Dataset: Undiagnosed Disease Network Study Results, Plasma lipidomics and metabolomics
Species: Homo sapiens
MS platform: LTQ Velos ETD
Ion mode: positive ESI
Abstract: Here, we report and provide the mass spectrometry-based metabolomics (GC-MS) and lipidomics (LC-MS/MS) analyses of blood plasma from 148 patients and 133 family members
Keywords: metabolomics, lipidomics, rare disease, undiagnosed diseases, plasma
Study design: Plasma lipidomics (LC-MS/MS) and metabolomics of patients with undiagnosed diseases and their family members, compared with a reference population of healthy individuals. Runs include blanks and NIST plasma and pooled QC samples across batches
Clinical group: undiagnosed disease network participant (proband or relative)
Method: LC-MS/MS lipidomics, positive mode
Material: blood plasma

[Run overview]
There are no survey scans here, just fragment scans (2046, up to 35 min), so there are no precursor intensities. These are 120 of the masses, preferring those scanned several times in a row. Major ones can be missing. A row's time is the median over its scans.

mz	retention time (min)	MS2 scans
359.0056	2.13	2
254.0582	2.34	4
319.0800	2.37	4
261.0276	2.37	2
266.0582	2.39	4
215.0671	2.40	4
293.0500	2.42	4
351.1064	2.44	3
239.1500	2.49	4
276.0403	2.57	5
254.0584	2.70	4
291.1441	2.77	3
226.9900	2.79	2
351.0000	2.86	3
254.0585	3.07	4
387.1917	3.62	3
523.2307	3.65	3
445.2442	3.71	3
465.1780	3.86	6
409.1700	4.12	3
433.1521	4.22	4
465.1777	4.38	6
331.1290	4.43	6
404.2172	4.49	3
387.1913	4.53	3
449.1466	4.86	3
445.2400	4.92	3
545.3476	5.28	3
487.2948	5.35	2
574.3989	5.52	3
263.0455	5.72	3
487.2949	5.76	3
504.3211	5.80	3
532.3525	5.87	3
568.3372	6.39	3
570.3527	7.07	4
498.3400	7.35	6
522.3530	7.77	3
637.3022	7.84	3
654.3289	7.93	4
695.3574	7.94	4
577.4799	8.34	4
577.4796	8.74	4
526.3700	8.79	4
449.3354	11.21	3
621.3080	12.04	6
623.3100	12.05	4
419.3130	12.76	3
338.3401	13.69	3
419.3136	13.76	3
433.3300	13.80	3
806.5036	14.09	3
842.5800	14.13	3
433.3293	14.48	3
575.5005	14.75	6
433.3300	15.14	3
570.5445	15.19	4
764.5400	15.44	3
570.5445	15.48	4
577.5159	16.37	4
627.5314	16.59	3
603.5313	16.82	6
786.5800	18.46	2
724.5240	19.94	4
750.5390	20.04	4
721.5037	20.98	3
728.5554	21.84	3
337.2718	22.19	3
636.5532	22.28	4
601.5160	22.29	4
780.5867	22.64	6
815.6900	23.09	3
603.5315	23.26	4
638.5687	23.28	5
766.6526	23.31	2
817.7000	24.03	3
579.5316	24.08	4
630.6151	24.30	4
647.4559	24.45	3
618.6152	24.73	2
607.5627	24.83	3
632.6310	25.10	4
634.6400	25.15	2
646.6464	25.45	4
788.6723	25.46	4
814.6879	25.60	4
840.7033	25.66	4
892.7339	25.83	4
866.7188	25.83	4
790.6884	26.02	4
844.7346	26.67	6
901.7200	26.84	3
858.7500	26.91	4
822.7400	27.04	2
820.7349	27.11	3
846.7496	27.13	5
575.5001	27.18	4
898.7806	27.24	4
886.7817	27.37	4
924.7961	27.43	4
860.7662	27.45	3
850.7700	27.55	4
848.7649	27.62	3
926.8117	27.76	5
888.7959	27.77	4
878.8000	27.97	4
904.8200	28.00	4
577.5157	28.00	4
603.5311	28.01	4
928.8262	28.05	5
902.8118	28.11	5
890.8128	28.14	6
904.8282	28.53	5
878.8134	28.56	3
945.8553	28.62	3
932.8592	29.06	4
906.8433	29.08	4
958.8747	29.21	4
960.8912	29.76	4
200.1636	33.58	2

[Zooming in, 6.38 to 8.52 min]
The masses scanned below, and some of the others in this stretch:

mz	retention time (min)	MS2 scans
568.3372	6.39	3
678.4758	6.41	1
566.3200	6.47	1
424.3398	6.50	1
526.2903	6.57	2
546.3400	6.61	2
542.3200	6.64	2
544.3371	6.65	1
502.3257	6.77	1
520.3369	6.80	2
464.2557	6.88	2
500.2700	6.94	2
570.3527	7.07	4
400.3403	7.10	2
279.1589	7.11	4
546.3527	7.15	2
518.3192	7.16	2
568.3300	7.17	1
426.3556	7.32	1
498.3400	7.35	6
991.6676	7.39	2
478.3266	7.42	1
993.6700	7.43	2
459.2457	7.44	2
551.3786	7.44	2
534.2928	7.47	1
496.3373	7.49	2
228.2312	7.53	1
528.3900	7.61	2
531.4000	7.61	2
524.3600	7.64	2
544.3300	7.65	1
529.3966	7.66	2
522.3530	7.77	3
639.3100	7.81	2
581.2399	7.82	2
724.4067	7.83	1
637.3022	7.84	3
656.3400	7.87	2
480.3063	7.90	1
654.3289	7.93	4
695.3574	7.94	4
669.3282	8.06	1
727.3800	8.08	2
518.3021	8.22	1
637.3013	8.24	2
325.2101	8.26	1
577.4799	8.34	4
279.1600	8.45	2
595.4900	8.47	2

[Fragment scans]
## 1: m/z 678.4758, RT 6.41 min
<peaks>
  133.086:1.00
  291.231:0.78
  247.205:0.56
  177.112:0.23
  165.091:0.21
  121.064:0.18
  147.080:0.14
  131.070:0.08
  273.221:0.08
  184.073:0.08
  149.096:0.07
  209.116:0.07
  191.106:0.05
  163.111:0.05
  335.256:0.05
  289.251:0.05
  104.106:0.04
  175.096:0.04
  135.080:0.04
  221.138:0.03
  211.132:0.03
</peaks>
[M+NH4]+ of C35H64O11; a weak lead is CCCCCCCCCc1ccc(OCCOCCOCCOCCOCCOCCOCCOCCOCCOCCO)cc1 or something close to it.
Ranked candidates for C35H64O11 [M+NH4]+:
  CCCCCCCCCc1ccc(OCCOCCOCCOCCOCCOCCOCCOCCOCCOCCO)cc1, p=34%
  CC(C)CC(C)CC(C)c1ccc(OCCOCCOCCOCCOCCOCCOCCOCCOCCOCCO)cc1, p=6%
  CCC(C)CCC(CC)c1ccc(OCCOCCOCCOCCOCCOCCOCCOCCOCCOCCO)cc1, p=6%
  CCCCCCC(C)(C)c1ccc(OCCOCCOCCOCCOCCOCCOCCOCCOCCOCCO)cc1, p=4%
  CC(C)CCCCCCc1ccc(OCCOCCOCCOCCOCCOCCOCCOCCOCCOCCO)cc1, p=3%
  other, p=47%
Assigned peaks:
  291.231 C19H31O2+
  289.251 C20H33O+
  273.221 C19H29O+
  247.205 C17H27O+
  209.116 C12H17O3+
  191.106 C12H15O2+
  177.112 C8H17O4+
  165.091 C10H13O2+
  163.111 C11H15O+
  149.096 C10H13O+
  147.080 C10H11O+
  133.086 C6H13O3+
  131.070 C6H11O3+
  121.064 C8H9O+

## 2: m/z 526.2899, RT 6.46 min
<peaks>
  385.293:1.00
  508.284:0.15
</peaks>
Tentative composition C27H45NO7P+. This scan alone may not settle the call.

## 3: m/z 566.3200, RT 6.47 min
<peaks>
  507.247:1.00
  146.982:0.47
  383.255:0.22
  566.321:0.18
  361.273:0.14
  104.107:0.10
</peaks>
Likely the lipid LPC 20:4 (C28H50NO7P, [M+Na]+).
Assigned peaks:
  566.321 C28H50NNaO7P+ (precursor)
  507.247 C25H41NaO7P+ loss of C3H9N
  361.273 C23H37O3+
  146.982 C2H5NaO4P+
  104.107 C5H14NO+

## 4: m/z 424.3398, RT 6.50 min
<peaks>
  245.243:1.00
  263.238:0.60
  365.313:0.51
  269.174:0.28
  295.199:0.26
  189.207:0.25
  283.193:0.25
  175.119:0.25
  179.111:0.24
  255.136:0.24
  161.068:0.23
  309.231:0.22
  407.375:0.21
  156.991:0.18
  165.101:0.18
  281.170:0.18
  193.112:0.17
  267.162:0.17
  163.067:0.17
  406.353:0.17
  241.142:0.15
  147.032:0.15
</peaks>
Tentative composition C25H46NO4+. This scan alone may not settle the call.

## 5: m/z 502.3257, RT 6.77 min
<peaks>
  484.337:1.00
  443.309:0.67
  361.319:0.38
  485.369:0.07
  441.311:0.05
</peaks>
Tentative composition C26H49NO6P+. This scan alone may not settle the call.

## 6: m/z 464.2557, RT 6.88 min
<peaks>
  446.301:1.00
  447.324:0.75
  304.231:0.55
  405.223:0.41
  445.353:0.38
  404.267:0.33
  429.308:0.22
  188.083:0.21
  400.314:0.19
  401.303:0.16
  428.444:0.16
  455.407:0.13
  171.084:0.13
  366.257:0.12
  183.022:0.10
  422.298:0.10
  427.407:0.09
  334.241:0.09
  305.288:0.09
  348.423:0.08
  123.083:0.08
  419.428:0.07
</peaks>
The ion is C24H38N3O4S+. This scan alone may not settle the call.

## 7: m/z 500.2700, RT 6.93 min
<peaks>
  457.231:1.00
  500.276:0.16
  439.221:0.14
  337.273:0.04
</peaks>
Tentatively the lipid LPE 18:2 (C23H44NO7P, [M+Na]+).
Assigned peaks:
  500.276 C23H44NNaO7P+ (precursor)
  457.231 C21H39NaO7P+ loss of C2H5N
  439.221 C21H37NaO6P+ loss of C2H7NO
  337.273 C21H37O3+

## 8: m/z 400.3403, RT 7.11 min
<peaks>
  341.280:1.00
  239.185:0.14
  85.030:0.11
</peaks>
The ion is C23H46NO4+. This scan alone may not settle the call. Much of the strong signal is not assigned to this ion.

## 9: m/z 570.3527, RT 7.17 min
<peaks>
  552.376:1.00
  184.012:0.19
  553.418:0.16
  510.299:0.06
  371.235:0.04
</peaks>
Tentative composition C30H53NO7P+. This scan alone may not settle the call. Much of the strong signal is not assigned to this ion.

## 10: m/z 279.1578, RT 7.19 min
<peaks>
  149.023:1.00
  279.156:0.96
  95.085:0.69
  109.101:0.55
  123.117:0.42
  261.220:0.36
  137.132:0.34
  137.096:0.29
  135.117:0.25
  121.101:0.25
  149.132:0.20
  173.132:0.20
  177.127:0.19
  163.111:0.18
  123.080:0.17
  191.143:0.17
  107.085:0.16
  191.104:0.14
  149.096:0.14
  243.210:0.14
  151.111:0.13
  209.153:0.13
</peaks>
C16H23O4+; most likely C16H22O4 as [M+H]+. No structure assigned. Likely class: Benzene and substituted derivatives.
Assigned peaks:
  279.156 C16H23O4+ (precursor)
  209.153 C13H21O2+ loss of C3H2O2
  191.143 C13H19O+ loss of C3H4O3
  177.127 C12H17O+
  173.132 C13H17+
  163.111 C11H15O+
  151.111 C10H15O+
  149.132 C11H17+
  149.096 C10H13O+
  149.023 C8H5O3+
  137.132 C10H17+
  137.096 C9H13O+
  135.117 C10H15+
  123.117 C9H15+
  123.080 C8H11O+
  121.101 C9H13+
  109.101 C8H13+
  107.085 C8H11+
  95.085 C7H11+

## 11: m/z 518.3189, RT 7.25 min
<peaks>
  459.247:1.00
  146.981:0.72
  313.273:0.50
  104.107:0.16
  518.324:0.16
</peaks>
Tentatively the lipid LPC 16:0 (C24H50NO7P, [M+Na]+).
Assigned peaks:
  518.324 C24H50NNaO7P+ (precursor)
  459.247 C21H41NaO7P+ loss of C3H9N
  313.273 C19H37O3+
  146.981 C2H5NaO4P+
  104.107 C5H14NO+

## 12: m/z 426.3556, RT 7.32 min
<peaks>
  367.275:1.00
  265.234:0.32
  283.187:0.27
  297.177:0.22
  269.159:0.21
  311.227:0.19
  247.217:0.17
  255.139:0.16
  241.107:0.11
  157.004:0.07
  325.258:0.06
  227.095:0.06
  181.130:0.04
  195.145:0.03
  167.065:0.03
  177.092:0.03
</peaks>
The ion is C25H48NO4+. This scan alone may not settle the call.

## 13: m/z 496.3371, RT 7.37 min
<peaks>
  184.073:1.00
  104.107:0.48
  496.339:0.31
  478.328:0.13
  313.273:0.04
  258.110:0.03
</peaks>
Lipid: LPC 16:0 (C24H50NO7P, [M+H]+).
Assigned peaks:
  496.339 C24H51NO7P+ (precursor)
  478.328 C24H49NO6P+ loss of H2O
  313.273 C19H37O3+
  184.073 C5H15NO4P+
  104.107 C5H14NO+

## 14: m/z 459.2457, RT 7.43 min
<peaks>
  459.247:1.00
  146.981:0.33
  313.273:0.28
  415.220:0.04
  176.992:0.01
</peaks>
[M+Na]+ of C21H41O7P; a weak lead is C=COP(=O)(O)OCC(O)COC(=O)CCCCCCCCCCCCCCC or something close to it. Likely class: Glycerophospholipids.
Ranked candidates for C21H41O7P [M+Na]+:
  C=COP(=O)(O)OCC(O)COC(=O)CCCCCCCCCCCCCCC, p=25%
  CCCCCCCCCCCCCCCC(=O)OCC(O)COP1(=O)OCCO1 (in silico), p=10%
  other, p=65%
Assigned peaks:
  459.247 C21H41NaO7P+ (precursor)
  415.220 C19H37NaO6P+ loss of C2H4O
  313.273 C19H37O3+
  146.981 C2H5NaO4P+

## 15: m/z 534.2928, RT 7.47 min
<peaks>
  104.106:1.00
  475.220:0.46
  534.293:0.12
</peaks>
Appears at about the same time as scan 13, and together they fit one molecule, C24H50NO7P, as [M+H]+ there and [M+K]+ here. Tentatively the lipid LPC 16:0 (C24H50NO7P, [M+K]+).
Assigned peaks:
  534.293 C24H50KNO7P+ (precursor)
  475.220 C21H41KO7P+ loss of C3H9N
  104.106 C5H14NO+

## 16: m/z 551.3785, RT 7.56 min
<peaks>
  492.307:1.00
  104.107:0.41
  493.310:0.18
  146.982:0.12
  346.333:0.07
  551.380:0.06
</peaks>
Precursor loses C3H9N to 492.307. Low-mass fragments fit 104.107 C5H14NO+. Possible markers: 104.107 (choline).

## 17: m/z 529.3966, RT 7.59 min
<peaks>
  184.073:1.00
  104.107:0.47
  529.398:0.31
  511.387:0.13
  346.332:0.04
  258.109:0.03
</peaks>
Precursor loses H2O to 511.387. Ranked ion formulas (unconfirmed): C32H53N2O4+, score 0.86. The first would be C32H52N2O4 as [M+H]+. Under C32H53N2O4+: fragment formulas: 511.387 C32H51N2O3+, 104.107 C5H14NO+.

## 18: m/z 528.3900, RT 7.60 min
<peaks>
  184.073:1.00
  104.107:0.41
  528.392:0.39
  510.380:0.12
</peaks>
Precursor loses H2O to 510.380. Low-mass fragments fit 104.107 C5H14NO+. Possible markers: 104.107 (choline). Ranked ion formulas (unconfirmed): C29H55ClN3O3+, score 0.48; C28H55N3O4P+, score 0.11.

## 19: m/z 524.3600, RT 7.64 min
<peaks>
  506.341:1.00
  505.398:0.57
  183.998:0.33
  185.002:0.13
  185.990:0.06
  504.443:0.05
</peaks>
Tentative composition C26H53NO7P+. The selected precursor is its M+2 isotope peak.

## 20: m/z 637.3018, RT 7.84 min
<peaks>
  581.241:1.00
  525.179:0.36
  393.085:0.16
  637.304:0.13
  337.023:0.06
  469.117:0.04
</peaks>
Tentative composition C33H51O8P2+. Another ion of the same compound would help confirm this.
Assigned peaks:
  637.304 C33H51O8P2+ (precursor)
  581.241 C29H43O8P2+ loss of C4H8
  525.179 C25H35O8P2+
  469.117 C21H27O8P2+
  393.085 C15H23O8P2+
  337.023 C11H15O8P2+

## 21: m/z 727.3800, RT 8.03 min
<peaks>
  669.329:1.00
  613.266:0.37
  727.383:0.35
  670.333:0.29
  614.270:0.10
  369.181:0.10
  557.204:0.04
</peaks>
Unassigned.

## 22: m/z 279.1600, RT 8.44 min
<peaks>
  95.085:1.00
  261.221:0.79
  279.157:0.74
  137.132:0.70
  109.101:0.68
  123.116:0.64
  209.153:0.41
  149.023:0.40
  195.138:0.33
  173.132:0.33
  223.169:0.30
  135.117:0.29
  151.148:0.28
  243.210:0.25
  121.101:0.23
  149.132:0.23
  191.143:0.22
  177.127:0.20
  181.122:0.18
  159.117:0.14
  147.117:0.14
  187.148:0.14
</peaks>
Low-mass fragments fit 173.132 C13H17+, 159.117 C12H15+, 151.148 C11H19+, 149.132 C11H17+, 147.117 C11H15+, 137.132 C10H17+, 135.117 C10H15+, 123.116 C9H15+, 121.101 C9H13+, 109.101 C8H13+, 95.085 C7H11+.

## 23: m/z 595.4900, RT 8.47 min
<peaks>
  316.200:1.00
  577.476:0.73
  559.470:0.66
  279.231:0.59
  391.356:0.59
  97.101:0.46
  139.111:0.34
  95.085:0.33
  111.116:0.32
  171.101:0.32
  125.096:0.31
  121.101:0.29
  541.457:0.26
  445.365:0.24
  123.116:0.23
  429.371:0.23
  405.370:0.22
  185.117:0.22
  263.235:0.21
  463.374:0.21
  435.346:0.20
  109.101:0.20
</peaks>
The ion is C36H67O6+. Another ion of the same compound would help confirm this.
Assigned peaks:
  559.470 C36H63O4+ loss of 2 H2O
  435.346 C27H47O4+
  391.356 C26H47O2+
  279.231 C18H31O2+
  185.117 C10H17O3+
  171.101 C9H15O3+
  139.111 C9H15O+
  125.096 C8H13O+
  123.116 C9H15+
  121.101 C9H13+
  111.116 C8H15+
  109.101 C8H13+
  97.101 C7H13+
  95.085 C7H11+

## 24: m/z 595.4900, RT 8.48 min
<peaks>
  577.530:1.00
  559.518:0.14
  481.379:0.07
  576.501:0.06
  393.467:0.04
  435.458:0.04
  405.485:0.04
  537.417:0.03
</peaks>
Tentative composition C36H67O6+. This scan alone may not settle the call. Much of the strong signal is not assigned to this ion.

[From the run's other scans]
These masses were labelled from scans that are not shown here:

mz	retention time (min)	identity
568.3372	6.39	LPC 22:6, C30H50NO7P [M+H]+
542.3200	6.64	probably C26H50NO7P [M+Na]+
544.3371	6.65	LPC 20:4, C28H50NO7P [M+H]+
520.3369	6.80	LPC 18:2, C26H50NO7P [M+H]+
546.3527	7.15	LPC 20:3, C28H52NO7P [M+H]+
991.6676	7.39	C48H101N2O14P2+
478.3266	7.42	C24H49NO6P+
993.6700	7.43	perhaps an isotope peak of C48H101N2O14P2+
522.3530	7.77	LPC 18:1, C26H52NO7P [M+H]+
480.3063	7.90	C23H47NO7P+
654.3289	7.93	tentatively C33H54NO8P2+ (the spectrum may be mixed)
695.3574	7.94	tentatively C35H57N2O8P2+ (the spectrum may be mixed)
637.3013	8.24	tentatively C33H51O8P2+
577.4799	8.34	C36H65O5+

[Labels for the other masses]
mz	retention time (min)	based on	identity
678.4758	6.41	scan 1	tentatively CCCCCCCCCc1ccc(OCCOCCOCCOCCOCCOCCOCCOCCOCCOCCO)cc1 or an isomer, C35H64O11 [M+NH4]+, usually a lab contaminant
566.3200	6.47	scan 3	likely LPC 20:4, C28H50NO7P [M+Na]+
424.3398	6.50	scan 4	tentatively C25H46NO4+
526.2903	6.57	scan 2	tentatively C27H45NO7P+
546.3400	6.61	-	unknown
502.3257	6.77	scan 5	tentatively C26H49NO6P+
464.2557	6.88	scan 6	probably C24H38N3O4S+
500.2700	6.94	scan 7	tentatively LPE 18:2, C23H44NO7P [M+Na]+
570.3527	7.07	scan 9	tentatively C30H53NO7P+ (the spectrum may be mixed)
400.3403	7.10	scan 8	probably C23H46NO4+ (the spectrum may be mixed)
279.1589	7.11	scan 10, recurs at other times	probably C16H22O4 [M+H]+ (perhaps background, or a peak's tail)
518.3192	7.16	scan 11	tentatively LPC 16:0, C24H50NO7P [M+Na]+
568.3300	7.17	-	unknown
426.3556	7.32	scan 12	probably C25H48NO4+
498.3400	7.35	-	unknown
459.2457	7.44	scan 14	tentatively C=COP(=O)(O)OCC(O)COC(=O)CCCCCCCCCCCCCCC or an isomer, C21H41O7P [M+Na]+
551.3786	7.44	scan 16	unknown
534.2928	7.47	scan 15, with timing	probably [M+K]+ of the molecule that gives 496.3373 (LPC 16:0)
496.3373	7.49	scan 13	LPC 16:0, C24H50NO7P [M+H]+
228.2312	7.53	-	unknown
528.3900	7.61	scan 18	unknown
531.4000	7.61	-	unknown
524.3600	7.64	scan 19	perhaps an isotope peak of C26H53NO7P+
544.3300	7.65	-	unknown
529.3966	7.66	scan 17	unknown
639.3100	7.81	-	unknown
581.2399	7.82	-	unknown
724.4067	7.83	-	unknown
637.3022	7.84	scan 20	tentatively C33H51O8P2+
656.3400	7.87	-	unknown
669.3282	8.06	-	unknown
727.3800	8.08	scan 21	unknown
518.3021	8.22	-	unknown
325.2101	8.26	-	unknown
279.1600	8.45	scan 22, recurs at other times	unknown (perhaps background, or a peak's tail)
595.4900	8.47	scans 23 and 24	probably C36H67O6+

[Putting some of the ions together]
- At 7.49 min, 2 masses probably come from one molecule, LPC 16:0 (C24H50NO7P): 496.3373 [M+H]+ and 534.2928 [M+K]+.